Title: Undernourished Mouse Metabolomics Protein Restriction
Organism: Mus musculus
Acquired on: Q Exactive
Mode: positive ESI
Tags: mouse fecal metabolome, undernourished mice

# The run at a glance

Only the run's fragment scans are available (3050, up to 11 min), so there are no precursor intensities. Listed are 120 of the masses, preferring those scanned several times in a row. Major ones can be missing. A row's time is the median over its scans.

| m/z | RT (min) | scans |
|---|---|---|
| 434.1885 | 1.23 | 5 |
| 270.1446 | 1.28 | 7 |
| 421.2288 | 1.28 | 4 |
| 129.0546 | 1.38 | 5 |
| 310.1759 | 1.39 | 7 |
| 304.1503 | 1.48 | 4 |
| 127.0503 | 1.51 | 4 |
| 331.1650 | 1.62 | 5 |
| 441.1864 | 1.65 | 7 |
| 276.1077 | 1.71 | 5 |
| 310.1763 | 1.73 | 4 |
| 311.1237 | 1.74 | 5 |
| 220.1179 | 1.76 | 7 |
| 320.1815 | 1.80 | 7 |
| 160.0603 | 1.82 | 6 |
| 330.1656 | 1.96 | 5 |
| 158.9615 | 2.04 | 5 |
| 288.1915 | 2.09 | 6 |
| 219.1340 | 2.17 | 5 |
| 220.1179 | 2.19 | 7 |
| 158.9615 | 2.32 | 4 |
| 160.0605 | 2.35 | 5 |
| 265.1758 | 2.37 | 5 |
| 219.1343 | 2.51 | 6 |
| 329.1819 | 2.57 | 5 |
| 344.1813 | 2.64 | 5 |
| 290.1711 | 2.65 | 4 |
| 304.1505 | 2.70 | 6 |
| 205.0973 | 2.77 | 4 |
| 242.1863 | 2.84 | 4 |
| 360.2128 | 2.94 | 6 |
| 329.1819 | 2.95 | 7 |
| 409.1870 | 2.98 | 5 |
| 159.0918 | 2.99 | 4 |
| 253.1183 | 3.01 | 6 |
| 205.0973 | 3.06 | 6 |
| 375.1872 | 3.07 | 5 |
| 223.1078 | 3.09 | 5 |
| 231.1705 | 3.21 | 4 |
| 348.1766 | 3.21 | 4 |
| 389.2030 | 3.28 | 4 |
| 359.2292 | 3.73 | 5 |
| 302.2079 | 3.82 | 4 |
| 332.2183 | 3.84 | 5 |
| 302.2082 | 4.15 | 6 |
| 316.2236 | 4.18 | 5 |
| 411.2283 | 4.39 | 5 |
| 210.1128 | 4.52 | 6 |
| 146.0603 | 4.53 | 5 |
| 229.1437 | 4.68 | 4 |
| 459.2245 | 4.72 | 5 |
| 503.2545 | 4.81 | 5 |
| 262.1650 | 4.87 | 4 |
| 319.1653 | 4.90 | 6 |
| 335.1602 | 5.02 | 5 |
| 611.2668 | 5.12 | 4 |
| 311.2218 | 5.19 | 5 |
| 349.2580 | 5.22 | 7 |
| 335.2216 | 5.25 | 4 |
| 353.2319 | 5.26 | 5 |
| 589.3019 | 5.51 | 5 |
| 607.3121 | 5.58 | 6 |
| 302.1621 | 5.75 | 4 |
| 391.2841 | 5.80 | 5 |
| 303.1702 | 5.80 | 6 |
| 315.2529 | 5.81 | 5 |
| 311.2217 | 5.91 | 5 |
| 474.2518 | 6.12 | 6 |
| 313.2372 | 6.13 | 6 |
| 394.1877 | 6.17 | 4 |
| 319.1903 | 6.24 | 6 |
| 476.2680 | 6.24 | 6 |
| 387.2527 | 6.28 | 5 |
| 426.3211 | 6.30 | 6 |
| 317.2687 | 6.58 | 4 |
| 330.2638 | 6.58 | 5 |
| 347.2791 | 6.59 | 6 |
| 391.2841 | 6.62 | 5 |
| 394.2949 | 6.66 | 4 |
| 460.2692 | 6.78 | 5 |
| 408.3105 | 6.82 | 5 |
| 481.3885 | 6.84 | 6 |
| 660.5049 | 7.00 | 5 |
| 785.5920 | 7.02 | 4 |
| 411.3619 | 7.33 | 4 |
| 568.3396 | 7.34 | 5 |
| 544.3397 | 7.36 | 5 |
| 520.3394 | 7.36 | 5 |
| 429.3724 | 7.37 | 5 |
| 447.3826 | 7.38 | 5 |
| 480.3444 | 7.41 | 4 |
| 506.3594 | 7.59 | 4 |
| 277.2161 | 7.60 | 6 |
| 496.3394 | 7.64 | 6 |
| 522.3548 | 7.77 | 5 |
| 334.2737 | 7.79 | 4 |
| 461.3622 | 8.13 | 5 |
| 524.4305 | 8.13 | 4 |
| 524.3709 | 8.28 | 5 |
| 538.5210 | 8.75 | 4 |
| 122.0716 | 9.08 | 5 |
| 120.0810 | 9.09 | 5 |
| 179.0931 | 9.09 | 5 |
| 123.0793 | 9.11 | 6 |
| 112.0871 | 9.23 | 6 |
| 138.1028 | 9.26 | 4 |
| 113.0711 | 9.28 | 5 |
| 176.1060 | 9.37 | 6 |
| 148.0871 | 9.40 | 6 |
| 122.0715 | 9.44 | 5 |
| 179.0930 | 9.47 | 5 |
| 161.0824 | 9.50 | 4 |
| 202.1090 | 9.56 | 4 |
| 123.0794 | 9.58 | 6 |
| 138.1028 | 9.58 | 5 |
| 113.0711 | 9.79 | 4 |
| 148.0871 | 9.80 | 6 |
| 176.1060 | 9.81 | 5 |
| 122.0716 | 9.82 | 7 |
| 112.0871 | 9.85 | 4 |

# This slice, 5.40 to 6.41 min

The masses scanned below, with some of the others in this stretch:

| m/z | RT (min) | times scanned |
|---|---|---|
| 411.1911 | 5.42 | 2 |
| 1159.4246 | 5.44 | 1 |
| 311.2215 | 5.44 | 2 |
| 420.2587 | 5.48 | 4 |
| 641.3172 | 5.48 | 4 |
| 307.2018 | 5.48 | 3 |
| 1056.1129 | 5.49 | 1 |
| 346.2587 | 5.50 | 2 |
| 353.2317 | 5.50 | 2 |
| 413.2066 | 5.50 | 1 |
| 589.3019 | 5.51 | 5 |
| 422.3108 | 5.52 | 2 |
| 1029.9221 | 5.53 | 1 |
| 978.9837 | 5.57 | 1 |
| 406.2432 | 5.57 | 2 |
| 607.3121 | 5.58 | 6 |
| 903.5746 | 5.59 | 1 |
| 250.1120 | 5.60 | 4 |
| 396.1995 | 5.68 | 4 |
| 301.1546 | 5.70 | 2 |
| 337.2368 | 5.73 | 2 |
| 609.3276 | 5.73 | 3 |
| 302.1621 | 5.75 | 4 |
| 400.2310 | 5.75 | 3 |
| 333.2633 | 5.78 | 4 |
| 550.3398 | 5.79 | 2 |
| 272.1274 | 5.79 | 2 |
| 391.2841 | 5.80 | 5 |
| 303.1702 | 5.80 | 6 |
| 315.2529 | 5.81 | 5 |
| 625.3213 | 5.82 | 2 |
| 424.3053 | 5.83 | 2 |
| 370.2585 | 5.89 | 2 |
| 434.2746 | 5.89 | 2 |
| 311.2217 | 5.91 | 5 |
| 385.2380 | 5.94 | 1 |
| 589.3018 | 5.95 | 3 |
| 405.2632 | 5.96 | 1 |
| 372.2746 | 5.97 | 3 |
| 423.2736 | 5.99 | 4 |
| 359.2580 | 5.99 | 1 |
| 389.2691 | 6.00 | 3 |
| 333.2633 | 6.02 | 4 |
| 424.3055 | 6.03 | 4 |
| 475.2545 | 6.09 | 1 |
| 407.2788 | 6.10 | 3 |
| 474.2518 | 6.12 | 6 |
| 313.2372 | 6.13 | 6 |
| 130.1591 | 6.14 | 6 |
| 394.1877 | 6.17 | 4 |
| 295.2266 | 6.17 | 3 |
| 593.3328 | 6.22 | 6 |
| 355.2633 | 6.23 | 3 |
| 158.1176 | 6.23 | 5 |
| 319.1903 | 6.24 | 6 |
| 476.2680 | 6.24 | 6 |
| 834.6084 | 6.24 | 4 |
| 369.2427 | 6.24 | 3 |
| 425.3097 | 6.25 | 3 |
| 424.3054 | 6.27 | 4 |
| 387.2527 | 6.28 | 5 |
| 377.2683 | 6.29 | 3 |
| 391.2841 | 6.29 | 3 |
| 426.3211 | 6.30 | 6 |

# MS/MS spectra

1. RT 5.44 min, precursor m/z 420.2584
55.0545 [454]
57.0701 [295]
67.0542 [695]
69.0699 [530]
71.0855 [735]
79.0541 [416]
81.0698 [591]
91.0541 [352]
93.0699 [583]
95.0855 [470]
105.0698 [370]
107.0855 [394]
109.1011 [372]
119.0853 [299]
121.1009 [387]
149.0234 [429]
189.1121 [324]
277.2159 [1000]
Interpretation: Likely formula C20H34O8 ([M+NH4]+, ion C20H38NO8+). Estimated probability 0.87.
Peaks: 55.0545: C4H7+; 57.0701: C4H9+; 67.0542: C5H7+; 69.0699: C5H9+; 71.0855: C5H11+; 79.0541: C6H7+; 81.0698: C6H9+; 91.0541: C7H7+; 93.0699: C7H9+; 95.0855: C7H11+; 105.0698: C8H9+; 107.0855: C8H11+; 109.1011: C8H13+; 119.0853: C9H11+; 121.1009: C9H13+; 149.0234: C8H5O3+; 189.1121: C9H17O4+; 277.2159: C18H29O2+
Structure candidates for C20H34O8 [M+NH4]+, most likely first: 5S-HETE di-endoperoxide, CCCCCC(O)CCC1OOC(C=CC(O)CCCC(=O)O)C2CC1OO2, p=15%; other, p=85%

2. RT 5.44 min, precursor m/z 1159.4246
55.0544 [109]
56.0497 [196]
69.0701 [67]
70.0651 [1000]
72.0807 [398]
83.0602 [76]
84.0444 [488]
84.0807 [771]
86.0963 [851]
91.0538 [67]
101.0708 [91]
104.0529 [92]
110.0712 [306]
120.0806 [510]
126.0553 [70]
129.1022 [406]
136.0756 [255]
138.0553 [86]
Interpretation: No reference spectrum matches. Formula: undetermined. Small ions: 138.0553 C7H8NO2+, 136.0756 C8H10NO+, 129.1022 C6H13N2O+, 126.0553 C6H8NO2+, 120.0806 C8H10N+, 110.0712 C5H8N3+, 101.0708 C4H9N2O+, 91.0538 C7H7+, 86.0963 C5H12N+, 84.0807 C5H10N+, 84.0444 C4H6NO+, 83.0602 C4H7N2+, 72.0807 C4H10N+, 70.0651 C4H8N+, 69.0701 C5H9+, 56.0497 C3H6N+, 55.0544 C4H7+. Commonly read as 136.0756 (tyrosine immonium), 120.0806 (phenylalanine immonium), 110.0712 (histidine immonium), though other structures fit.

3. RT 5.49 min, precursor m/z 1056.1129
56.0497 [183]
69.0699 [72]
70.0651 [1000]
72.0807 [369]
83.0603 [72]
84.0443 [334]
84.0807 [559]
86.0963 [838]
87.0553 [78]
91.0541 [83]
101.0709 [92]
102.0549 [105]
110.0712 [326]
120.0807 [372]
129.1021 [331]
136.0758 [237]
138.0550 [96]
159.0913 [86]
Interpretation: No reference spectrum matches. Formula: undetermined. Small ions: 159.0913 C10H11N2+, 138.0550 C7H8NO2+, 136.0758 C8H10NO+, 129.1021 C6H13N2O+, 120.0807 C8H10N+, 110.0712 C5H8N3+, 102.0549 C4H8NO2+, 101.0709 C4H9N2O+, 91.0541 C7H7+, 87.0553 C3H7N2O+, 86.0963 C5H12N+, 84.0807 C5H10N+, 84.0443 C4H6NO+, 83.0603 C4H7N2+, 72.0807 C4H10N+, 70.0651 C4H8N+, 69.0699 C5H9+, 56.0497 C3H6N+. Commonly read as 136.0758 (tyrosine immonium), 120.0807 (phenylalanine immonium), 110.0712 (histidine immonium), though other structures fit.

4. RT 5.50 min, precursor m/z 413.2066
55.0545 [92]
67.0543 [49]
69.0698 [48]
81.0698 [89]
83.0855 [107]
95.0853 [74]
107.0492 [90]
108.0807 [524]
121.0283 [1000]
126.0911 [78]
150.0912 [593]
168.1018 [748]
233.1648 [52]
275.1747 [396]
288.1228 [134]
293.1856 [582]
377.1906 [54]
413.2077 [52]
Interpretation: Composition C23H29N2O5+; not identified further. Estimated probability 0.97.
Peaks: 55.0545: C4H7+; 67.0543: C5H7+; 69.0698: C5H9+; 81.0698: C6H9+; 83.0855: C6H11+; 95.0853: C7H11+; 107.0492: C7H7O+; 108.0807: C7H10N+; 121.0283: C7H5O2+; 126.0911: C7H12NO+; 150.0912: C9H12NO+; 168.1018: C9H14NO2+; 233.1648: C14H21N2O+; 275.1747: C16H23N2O2+; 288.1228: C16H18NO4+; 293.1856: C16H25N2O3+; 413.2077: precursor

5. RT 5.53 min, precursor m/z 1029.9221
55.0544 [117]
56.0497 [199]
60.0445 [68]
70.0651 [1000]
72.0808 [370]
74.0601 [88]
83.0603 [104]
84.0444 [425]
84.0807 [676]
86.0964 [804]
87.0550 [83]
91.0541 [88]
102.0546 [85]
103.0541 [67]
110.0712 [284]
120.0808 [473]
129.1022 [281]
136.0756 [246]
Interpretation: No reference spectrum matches. Formula: undetermined. Small ions: 136.0756 C8H10NO+, 129.1022 C6H13N2O+, 120.0808 C8H10N+, 110.0712 C5H8N3+, 103.0541 C8H7+, 102.0546 C4H8NO2+, 91.0541 C7H7+, 87.0550 C3H7N2O+, 86.0964 C5H12N+, 84.0807 C5H10N+, 84.0444 C4H6NO+, 83.0603 C4H7N2+, 74.0601 C3H8NO+, 72.0808 C4H10N+, 70.0651 C4H8N+, 60.0445 C2H6NO+, 56.0497 C3H6N+, 55.0544 C4H7+. Commonly read as 136.0756 (tyrosine immonium), 120.0808 (phenylalanine immonium), 110.0712 (histidine immonium), though other structures fit.

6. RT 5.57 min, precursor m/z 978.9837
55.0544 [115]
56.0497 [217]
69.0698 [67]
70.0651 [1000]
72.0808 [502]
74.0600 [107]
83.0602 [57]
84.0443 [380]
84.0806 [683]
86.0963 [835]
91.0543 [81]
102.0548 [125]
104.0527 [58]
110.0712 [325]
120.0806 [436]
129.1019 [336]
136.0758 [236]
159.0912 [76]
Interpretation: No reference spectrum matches. Formula: undetermined. Small ions: 159.0912 C10H11N2+, 136.0758 C8H10NO+, 129.1019 C6H13N2O+, 120.0806 C8H10N+, 110.0712 C5H8N3+, 102.0548 C4H8NO2+, 91.0543 C7H7+, 86.0963 C5H12N+, 84.0806 C5H10N+, 84.0443 C4H6NO+, 83.0602 C4H7N2+, 74.0600 C3H8NO+, 72.0808 C4H10N+, 70.0651 C4H8N+, 69.0698 C5H9+, 56.0497 C3H6N+, 55.0544 C4H7+. Commonly read as 136.0758 (tyrosine immonium), 120.0806 (phenylalanine immonium), 110.0712 (histidine immonium), though other structures fit.

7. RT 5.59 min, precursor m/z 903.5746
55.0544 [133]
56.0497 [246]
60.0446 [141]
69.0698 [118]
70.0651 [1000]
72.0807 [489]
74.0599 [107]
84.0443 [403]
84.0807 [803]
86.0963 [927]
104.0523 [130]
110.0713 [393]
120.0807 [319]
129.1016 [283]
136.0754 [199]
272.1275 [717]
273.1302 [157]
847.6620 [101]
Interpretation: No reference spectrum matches. Formula: undetermined. Small ions: 136.0754 C8H10NO+, 120.0807 C8H10N+, 110.0713 C5H8N3+, 86.0963 C5H12N+, 84.0807 C5H10N+, 84.0443 C4H6NO+, 74.0599 C3H8NO+, 72.0807 C4H10N+, 70.0651 C4H8N+, 69.0698 C5H9+, 60.0446 C2H6NO+, 56.0497 C3H6N+, 55.0544 C4H7+. Commonly read as 136.0754 (tyrosine immonium), 120.0807 (phenylalanine immonium), 110.0713 (histidine immonium), though other structures fit.

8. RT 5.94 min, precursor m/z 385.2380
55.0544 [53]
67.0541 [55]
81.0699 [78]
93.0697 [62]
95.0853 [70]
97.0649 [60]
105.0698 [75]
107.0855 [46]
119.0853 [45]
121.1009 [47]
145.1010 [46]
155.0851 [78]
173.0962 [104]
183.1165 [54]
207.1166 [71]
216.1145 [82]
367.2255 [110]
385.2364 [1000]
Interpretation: Composition C24H33O4+; not identified further. Estimated probability 0.98.
Peaks: 55.0544: C4H7+; 67.0541: C5H7+; 81.0699: C6H9+; 93.0697: C7H9+; 95.0853: C7H11+; 97.0649: C6H9O+; 105.0698: C8H9+; 107.0855: C8H11+; 119.0853: C9H11+; 121.1009: C9H13+; 145.1010: C11H13+; 155.0851: C12H11+; 173.0962: C12H13O+; 183.1165: C14H15+; 207.1166: C16H15+; 216.1145: C14H16O2+•; 367.2255: C24H31O3+; 385.2364: precursor

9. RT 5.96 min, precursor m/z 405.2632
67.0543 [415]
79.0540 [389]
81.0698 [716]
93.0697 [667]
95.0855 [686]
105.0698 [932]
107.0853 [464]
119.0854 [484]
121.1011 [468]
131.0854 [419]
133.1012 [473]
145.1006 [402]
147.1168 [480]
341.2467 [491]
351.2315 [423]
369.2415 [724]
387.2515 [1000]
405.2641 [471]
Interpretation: Composition C24H37O5+; not identified further. Estimated probability 1.00.
Peaks: 67.0543: C5H7+; 79.0540: C6H7+; 81.0698: C6H9+; 93.0697: C7H9+; 95.0855: C7H11+; 105.0698: C8H9+; 107.0853: C8H11+; 119.0854: C9H11+; 121.1011: C9H13+; 131.0854: C10H11+; 133.1012: C10H13+; 145.1006: C11H13+; 147.1168: C11H15+; 341.2467: C23H33O2+; 351.2315: C24H31O2+; 369.2415: C24H33O3+; 387.2515: C24H35O4+; 405.2641: precursor

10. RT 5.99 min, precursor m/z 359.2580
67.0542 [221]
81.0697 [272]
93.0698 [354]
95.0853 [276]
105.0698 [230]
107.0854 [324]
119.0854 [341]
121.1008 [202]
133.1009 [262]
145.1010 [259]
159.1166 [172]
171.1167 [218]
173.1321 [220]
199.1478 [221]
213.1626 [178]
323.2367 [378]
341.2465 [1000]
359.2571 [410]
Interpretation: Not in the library, but it fragments like 9-acetyl-17-hydroxy-10,14-dimethyl-20-oxahexacyclo[11.9.0.0<2,10>.0<4,9>.0<14, 19>.0<19,21>]docosane (CC(=O)C12CCCCC1CC1C3CC4OC45CC(O)CCC5(C)C3CCC12C) offset by -28.0313 = -C2H4. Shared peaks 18, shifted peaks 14. Ion C23H35O3+, neutral C23H34O3. The formula is firmer than the structure.
Peaks: 67.0542: C5H7+; 81.0697: C6H9+; 93.0698: C7H9+; 95.0853: C7H11+; 105.0698: C8H9+; 107.0854: C8H11+; 119.0854: C9H11+; 121.1008: C9H13+; 133.1009: C10H13+; 145.1010: C11H13+; 159.1166: C12H15+; 171.1167: C13H15+; 173.1321: C13H17+; 199.1478: C15H19+; 323.2367: C23H31O+; 341.2465: C23H33O2+; 359.2571: precursor

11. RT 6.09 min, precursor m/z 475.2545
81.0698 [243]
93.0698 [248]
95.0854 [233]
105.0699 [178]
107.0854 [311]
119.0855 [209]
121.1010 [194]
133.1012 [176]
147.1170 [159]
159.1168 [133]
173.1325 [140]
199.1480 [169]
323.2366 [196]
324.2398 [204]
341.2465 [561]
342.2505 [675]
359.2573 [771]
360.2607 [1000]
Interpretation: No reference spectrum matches. Formula: undetermined. Small ions: 173.1325 C13H17+, 159.1168 C12H15+, 147.1170 C11H15+, 133.1012 C10H13+, 121.1010 C9H13+, 119.0855 C9H11+, 107.0854 C8H11+, 105.0699 C8H9+, 95.0854 C7H11+, 93.0698 C7H9+, 81.0698 C6H9+.

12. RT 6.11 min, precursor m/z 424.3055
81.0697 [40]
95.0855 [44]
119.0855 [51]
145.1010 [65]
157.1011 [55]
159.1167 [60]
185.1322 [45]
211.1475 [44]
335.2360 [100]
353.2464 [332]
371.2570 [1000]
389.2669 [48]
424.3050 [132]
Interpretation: Putatively 3-Dehydrocholic acid (C24H38O5, [M+NH4]+): C12(C)C(O)CC3C(C(O)CC4CC(=O)CCC43C)C1CCC2C(C)CCC(=O)O. Belongs to Lipids and lipid-like molecules > Steroids and steroid derivatives.
Peaks: 81.0697: C6H9+; 95.0855: C7H11+; 119.0855: C9H11+; 145.1010: C11H13+; 157.1011: C12H13+; 159.1167: C12H15+; 185.1322: C14H17+; 211.1475: C16H19+; 335.2360: C24H31O+; 353.2464: C24H33O2+; 371.2570: C24H35O3+; 424.3050: precursor

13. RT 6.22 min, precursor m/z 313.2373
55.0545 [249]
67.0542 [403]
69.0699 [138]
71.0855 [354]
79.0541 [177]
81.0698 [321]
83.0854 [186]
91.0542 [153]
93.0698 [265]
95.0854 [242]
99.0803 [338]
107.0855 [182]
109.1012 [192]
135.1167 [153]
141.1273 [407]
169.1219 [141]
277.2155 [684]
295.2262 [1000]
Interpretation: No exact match. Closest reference: FA 18:2;O3 ([M+H-H2O]+ 311.2217), shifted by +2.0157 (+H2). (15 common, 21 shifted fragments) Ion formula C18H33O4+. Likely change: two more hydrogens (a reduced form). Treat the relationship as a lead only.
Peaks: 55.0545: C4H7+; 67.0542: C5H7+; 69.0699: C5H9+; 71.0855: C5H11+; 79.0541: C6H7+; 81.0698: C6H9+; 83.0854: C6H11+; 91.0542: C7H7+; 93.0698: C7H9+; 95.0854: C7H11+; 99.0803: C6H11O+; 107.0855: C8H11+; 109.1012: C8H13+; 135.1167: C10H15+; 277.2155: C18H29O2+; 295.2262: C18H31O3+

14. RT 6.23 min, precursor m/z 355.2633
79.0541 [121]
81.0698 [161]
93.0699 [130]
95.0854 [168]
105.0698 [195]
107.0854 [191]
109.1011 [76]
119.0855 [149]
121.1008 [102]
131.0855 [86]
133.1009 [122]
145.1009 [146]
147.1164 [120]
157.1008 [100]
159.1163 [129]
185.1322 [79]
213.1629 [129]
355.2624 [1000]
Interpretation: Composition C24H35O2+; not identified further. Estimated probability 1.00. Likely class: Steroids and steroid derivatives. May be an in-source fragment.
Peaks: 79.0541: C6H7+; 81.0698: C6H9+; 93.0699: C7H9+; 95.0854: C7H11+; 105.0698: C8H9+; 107.0854: C8H11+; 109.1011: C8H13+; 119.0855: C9H11+; 121.1008: C9H13+; 131.0855: C10H11+; 133.1009: C10H13+; 145.1009: C11H13+; 147.1164: C11H15+; 157.1008: C12H13+; 159.1163: C12H15+; 185.1322: C14H17+; 213.1629: C16H21+; 355.2624: precursor

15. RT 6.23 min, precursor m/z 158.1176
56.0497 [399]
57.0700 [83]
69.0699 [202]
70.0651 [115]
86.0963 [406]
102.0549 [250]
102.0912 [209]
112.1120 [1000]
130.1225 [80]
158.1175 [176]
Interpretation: Likely formula C8H15NO2 ([M+H]+, ion C8H16NO2+). Estimated probability 0.87.
Peaks: 56.0497: C3H6N+; 57.0700: C4H9+; 69.0699: C5H9+; 70.0651: C4H8N+; 86.0963: C5H12N+; 102.0549: C4H8NO2+; 102.0912: C5H12NO+; 112.1120: C7H14N+; 130.1225: C7H16NO+; 158.1175: precursor
Structure candidates for C8H15NO2 [M+H]+, most likely first: 2-(ethenylamino)-4-methylpentanoic acid, C=CNC(CC(C)C)C(=O)O, p=13%; 2-methyl-4-(2-methylpropyl)-1,3-oxazolidin-5-one, CC(C)CC1NC(C)OC1=O, p=4%; other, p=83%

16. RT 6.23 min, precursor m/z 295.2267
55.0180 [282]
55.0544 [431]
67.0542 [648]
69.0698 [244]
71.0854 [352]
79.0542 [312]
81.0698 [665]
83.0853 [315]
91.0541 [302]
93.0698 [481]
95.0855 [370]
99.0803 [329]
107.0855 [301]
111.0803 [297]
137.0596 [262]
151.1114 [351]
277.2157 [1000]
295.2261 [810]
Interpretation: Composition C18H31O3+; not identified further. Estimated probability 1.00.
Peaks: 55.0180: C3H3O+; 55.0544: C4H7+; 67.0542: C5H7+; 69.0698: C5H9+; 71.0854: C5H11+; 79.0542: C6H7+; 81.0698: C6H9+; 83.0853: C6H11+; 91.0541: C7H7+; 93.0698: C7H9+; 95.0855: C7H11+; 99.0803: C6H11O+; 107.0855: C8H11+; 111.0803: C7H11O+; 137.0596: C8H9O2+; 151.1114: C10H15O+; 277.2157: C18H29O2+; 295.2261: precursor

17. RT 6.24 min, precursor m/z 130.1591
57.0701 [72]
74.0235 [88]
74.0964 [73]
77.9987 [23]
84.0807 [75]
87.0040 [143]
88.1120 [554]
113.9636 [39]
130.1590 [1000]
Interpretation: Composition C8H20N+; not identified further. Estimated probability 1.00. Likely class: Organonitrogen compounds.
Peaks: 57.0701: C4H9+; 74.0964: C4H12N+; 88.1120: C5H14N+; 130.1590: precursor

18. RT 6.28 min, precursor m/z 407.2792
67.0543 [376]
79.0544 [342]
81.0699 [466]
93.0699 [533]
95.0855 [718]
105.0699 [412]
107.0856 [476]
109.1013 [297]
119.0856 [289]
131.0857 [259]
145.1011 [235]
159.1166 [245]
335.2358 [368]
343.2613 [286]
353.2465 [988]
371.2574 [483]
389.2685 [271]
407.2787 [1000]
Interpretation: Comes out with scan 12, and the two masses fit one molecule, C24H38O5, as [M+NH4]+ there and [M+H]+ here. So this ion is probably C24H39O5+.
Peaks: 67.0543: C5H7+; 79.0544: C6H7+; 81.0699: C6H9+; 93.0699: C7H9+; 95.0855: C7H11+; 105.0699: C8H9+; 107.0856: C8H11+; 109.1013: C8H13+; 119.0856: C9H11+; 131.0857: C10H11+; 145.1011: C11H13+; 159.1166: C12H15+; 335.2358: C24H31O+; 343.2613: C23H35O2+; 353.2465: C24H33O2+; 371.2574: C24H35O3+; 389.2685: C24H37O4+; 407.2787: precursor
Structure candidates for C24H38O5 [M+H]+, most likely first: CC(CCC(=O)O)C1CCC2C3C(=O)C(O)C4CC(O)CCC4(C)C3CCC12C, p=14%; 3alpha,12beta-Dihydroxy-11-oxo-5beta-cholan-24-oic Acid, CC(CCC(=O)O)C1CCC2C3CCC4CC(O)CCC4(C)C3C(=O)C(O)C12C, p=6%; 7-Ketodeoxycholic acid, CC(CCC(=O)O)C1CCC2C3C(=O)CC4CC(O)CCC4(C)C3CC(O)C12C, p=4%; CC(CCC(=O)O)C1CCC2C3CCC4CC(O)CCC4(C)C3CC(=O)OC12C, p=4%; other, p=72%

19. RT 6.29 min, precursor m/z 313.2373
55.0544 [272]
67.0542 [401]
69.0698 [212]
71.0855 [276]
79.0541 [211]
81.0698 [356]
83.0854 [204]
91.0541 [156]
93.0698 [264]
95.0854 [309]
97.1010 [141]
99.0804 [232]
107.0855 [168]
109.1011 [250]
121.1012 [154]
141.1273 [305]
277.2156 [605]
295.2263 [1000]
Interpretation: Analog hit: FA 18:3;O | [M+H]+ | delta +18.0106 | +H2O. 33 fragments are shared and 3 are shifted. That gives C18H33O4+. Likely change: water added: a hydrated form, or a less dehydrated ion of the same compound. Treat the relationship as a lead only.
Peaks: 55.0544: C4H7+; 67.0542: C5H7+; 69.0698: C5H9+; 71.0855: C5H11+; 79.0541: C6H7+; 81.0698: C6H9+; 83.0854: C6H11+; 91.0541: C7H7+; 93.0698: C7H9+; 95.0854: C7H11+; 97.1010: C7H13+; 99.0804: C6H11O+; 107.0855: C8H11+; 109.1011: C8H13+; 121.1012: C9H13+; 141.1273: C9H17O+; 277.2156: C18H29O2+; 295.2263: C18H31O3+

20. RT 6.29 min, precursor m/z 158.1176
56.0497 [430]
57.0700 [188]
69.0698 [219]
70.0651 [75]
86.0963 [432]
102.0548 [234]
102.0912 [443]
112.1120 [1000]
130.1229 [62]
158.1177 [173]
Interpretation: Likely formula C8H15NO2 ([M+H]+, ion C8H16NO2+). Estimated probability 0.85.
Peaks: 56.0497: C3H6N+; 57.0700: C4H9+; 69.0698: C5H9+; 70.0651: C4H8N+; 86.0963: C5H12N+; 102.0548: C4H8NO2+; 102.0912: C5H12NO+; 112.1120: C7H14N+; 130.1229: C7H16NO+; 158.1177: precursor
Structure candidates for C8H15NO2 [M+H]+, most likely first: 2-(ethenylamino)-4-methylpentanoic acid, C=CNC(CC(C)C)C(=O)O, p=13%; 2-methyl-4-(2-methylpropyl)-1,3-oxazolidin-5-one, CC(C)CC1NC(C)OC1=O, p=4%; other, p=83%

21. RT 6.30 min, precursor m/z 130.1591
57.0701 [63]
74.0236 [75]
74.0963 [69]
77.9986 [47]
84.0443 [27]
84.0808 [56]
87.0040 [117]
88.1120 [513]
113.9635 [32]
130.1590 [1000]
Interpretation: Composition C8H20N+; not identified further. Estimated probability 1.00. Likely class: Organonitrogen compounds.
Peaks: 57.0701: C4H9+; 74.0963: C4H12N+; 88.1120: C5H14N+; 130.1590: precursor

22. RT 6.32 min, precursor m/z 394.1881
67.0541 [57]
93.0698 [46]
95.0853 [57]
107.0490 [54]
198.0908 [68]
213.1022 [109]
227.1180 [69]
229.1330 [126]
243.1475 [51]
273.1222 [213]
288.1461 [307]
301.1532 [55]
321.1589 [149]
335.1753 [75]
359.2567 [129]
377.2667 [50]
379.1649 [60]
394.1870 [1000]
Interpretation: Likely metal adduct ion. Estimated probability 0.58.

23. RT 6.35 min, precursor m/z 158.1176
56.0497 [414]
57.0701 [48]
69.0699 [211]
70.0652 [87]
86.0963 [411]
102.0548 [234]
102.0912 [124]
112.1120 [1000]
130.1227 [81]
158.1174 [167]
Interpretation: Likely formula C8H15NO2 ([M+H]+, ion C8H16NO2+). Estimated probability 0.87.
Peaks: 56.0497: C3H6N+; 57.0701: C4H9+; 69.0699: C5H9+; 70.0652: C4H8N+; 86.0963: C5H12N+; 102.0548: C4H8NO2+; 102.0912: C5H12NO+; 112.1120: C7H14N+; 130.1227: C7H16NO+; 158.1174: precursor
Structure candidates for C8H15NO2 [M+H]+, most likely first: 2-(ethenylamino)-4-methylpentanoic acid, C=CNC(CC(C)C)C(=O)O, p=13%; 2-methyl-4-(2-methylpropyl)-1,3-oxazolidin-5-one, CC(C)CC1NC(C)OC1=O, p=4%; other, p=83%

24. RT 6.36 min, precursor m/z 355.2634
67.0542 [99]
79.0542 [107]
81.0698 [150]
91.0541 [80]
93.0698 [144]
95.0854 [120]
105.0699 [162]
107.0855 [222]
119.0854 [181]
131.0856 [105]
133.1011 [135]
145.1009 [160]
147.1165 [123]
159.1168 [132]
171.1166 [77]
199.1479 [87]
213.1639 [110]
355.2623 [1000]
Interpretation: The ion is best explained as C24H35O2+.
Peaks: 67.0542: C5H7+; 79.0542: C6H7+; 81.0698: C6H9+; 91.0541: C7H7+; 93.0698: C7H9+; 95.0854: C7H11+; 105.0699: C8H9+; 107.0855: C8H11+; 119.0854: C9H11+; 131.0856: C10H11+; 133.1011: C10H13+; 145.1009: C11H13+; 147.1165: C11H15+; 159.1168: C12H15+; 171.1166: C13H15+; 199.1479: C15H19+; 213.1639: C16H21+; 355.2623: precursor

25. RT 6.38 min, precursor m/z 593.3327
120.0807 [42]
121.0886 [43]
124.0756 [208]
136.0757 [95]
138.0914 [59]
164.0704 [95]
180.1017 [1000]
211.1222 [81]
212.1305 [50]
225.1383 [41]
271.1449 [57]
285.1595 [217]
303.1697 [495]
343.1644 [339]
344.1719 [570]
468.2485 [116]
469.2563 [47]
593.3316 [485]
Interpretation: [M+H]+ of C33H44N4O6; best candidate, uncertain: Urobilinogen, CCC1=C(C)C(Cc2[nH]c(Cc3[nH]c(CC4NC(=O)C(C)=C4CC)c(C)c3CCC(=O)O)c(CCC(=O)O)c2C)NC1=O. Estimated probability 0.69. Likely class: Tetrapyrroles and derivatives.
Peaks: 120.0807: C8H10N+; 124.0756: C7H10NO+; 136.0757: C8H10NO+; 138.0914: C8H12NO+; 164.0704: C9H10NO2+; 180.1017: C10H14NO2+; 211.1222: C14H15N2+; 225.1383: C15H17N2+; 271.1449: C16H19N2O2+; 285.1595: C17H21N2O2+; 303.1697: C17H23N2O3+; 343.1644: C19H23N2O4+; 344.1719: C19H24N2O4+•; 468.2485: C26H34N3O5+; 593.3316: precursor
Structure candidates for C33H44N4O6 [M+H]+, most likely first: Urobilinogen, CCC1=C(C)C(Cc2[nH]c(Cc3[nH]c(CC4NC(=O)C(C)=C4CC)c(C)c3CCC(=O)O)c(CCC(=O)O)c2C)NC1=O, p=69%; CCC1=C(C)C(Cc2[nH]c(Cc3[nH]c(CC4NC(=O)C(CC)=C4C)c(C)c3CCC(=O)O)c(CCC(=O)O)c2C)NC1=O, p=6%; other, p=25%

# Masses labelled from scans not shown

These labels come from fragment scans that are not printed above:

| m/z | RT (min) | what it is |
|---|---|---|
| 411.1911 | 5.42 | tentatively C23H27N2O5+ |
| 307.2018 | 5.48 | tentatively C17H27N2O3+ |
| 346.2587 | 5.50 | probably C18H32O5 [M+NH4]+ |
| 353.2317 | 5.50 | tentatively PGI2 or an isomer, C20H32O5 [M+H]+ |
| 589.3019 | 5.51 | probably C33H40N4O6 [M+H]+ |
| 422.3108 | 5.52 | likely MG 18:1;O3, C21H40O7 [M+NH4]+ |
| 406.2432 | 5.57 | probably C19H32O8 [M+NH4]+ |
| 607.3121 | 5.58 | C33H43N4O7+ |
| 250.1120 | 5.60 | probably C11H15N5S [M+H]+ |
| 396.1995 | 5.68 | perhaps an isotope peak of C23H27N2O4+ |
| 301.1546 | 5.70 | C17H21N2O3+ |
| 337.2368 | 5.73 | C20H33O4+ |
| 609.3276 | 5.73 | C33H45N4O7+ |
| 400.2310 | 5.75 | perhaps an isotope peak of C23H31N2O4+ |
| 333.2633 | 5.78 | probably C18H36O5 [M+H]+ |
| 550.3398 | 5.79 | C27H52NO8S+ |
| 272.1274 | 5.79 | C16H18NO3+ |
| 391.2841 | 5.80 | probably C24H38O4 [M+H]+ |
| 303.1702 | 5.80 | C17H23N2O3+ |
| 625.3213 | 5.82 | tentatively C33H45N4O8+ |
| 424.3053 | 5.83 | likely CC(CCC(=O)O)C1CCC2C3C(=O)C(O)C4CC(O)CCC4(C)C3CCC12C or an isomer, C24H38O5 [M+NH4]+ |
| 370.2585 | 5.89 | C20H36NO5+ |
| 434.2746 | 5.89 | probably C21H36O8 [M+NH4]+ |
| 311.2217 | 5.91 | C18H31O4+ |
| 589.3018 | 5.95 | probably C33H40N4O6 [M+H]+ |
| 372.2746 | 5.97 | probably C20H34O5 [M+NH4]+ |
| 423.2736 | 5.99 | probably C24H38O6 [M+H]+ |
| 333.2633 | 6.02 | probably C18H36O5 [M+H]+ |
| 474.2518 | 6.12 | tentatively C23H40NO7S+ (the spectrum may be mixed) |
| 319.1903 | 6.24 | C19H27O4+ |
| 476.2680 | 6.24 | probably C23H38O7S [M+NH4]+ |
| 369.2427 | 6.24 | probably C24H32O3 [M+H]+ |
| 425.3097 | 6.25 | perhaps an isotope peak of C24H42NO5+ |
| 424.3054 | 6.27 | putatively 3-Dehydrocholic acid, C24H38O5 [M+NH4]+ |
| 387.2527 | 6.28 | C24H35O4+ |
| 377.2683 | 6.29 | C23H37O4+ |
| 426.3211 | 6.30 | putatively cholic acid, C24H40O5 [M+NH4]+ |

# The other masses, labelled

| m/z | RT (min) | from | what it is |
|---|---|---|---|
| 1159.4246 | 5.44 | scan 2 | no label |
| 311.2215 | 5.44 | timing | probably [M+H-H2O]+ of the molecule that gives 346.2587 (C18H32O5) |
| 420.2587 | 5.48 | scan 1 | probably C20H34O8 [M+NH4]+ |
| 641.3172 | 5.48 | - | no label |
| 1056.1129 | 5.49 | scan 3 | no label |
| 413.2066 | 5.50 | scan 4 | C23H29N2O5+ |
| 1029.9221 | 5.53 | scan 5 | no label |
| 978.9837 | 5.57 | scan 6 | no label |
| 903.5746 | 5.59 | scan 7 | no label |
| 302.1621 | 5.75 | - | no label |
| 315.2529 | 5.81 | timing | probably [M+H-H2O]+ of the molecule that gives 333.2633 (C18H36O5) |
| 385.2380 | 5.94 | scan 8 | C24H33O4+ |
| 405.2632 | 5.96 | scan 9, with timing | probably [M+H-H2O]+ of the molecule that gives 423.2736 (C24H38O6) |
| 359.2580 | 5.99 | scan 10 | C23H35O3+ |
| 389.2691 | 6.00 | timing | probably [M+H-H2O]+ of the molecule that gives 424.3055 (putatively 3-Dehydrocholic acid) |
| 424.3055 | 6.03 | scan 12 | putatively 3-Dehydrocholic acid, C24H38O5 [M+NH4]+ |
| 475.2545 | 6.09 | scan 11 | no label |
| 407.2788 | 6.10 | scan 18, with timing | probably [M+H]+ of the molecule that gives 424.3055 (putatively 3-Dehydrocholic acid) |
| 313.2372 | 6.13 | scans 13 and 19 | C18H33O4+ |
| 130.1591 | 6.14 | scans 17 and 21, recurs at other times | C8H20N+ (perhaps background, or a peak's tail) |
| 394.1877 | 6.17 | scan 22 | probably a metal adduct ion |
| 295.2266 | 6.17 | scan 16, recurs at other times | C18H31O3+ (perhaps background, or a peak's tail) |
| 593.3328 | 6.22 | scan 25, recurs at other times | tentatively Urobilinogen, C33H44N4O6 [M+H]+ (perhaps background, or a peak's tail) |
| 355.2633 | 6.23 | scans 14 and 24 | C24H35O2+ |
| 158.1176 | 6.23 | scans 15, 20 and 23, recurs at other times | probably C8H15NO2 [M+H]+ (perhaps background, or a peak's tail) |
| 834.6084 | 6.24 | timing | probably [2M+NH4]+ of the molecule that gives 426.3211 (putatively cholic acid) |
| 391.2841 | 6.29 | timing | probably [M+H-H2O]+ of the molecule that gives 426.3211 (putatively cholic acid) |

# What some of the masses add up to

- At 5.50 min, 2 masses probably come from one molecule, C18H32O5: 346.2587 [M+NH4]+ and 311.2215 [M+H-H2O]+.
- At 5.78 min, 2 masses probably come from one molecule, C18H36O5: 333.2633 [M+H]+ and 315.2529 [M+H-H2O]+.
- At 5.99 min, 2 masses probably come from one molecule, C24H38O6: 423.2736 [M+H]+ and 405.2632 [M+H-H2O]+.
- At 6.03 min, 3 masses probably come from one molecule, putatively 3-Dehydrocholic acid (C24H38O5): 424.3055 [M+NH4]+, 407.2788 [M+H]+ and 389.2691 [M+H-H2O]+.
- At 6.30 min, 3 masses probably come from one molecule, putatively cholic acid (C24H40O5): 426.3211 [M+NH4]+, 391.2841 [M+H-H2O]+ and 834.6084 [2M+NH4]+.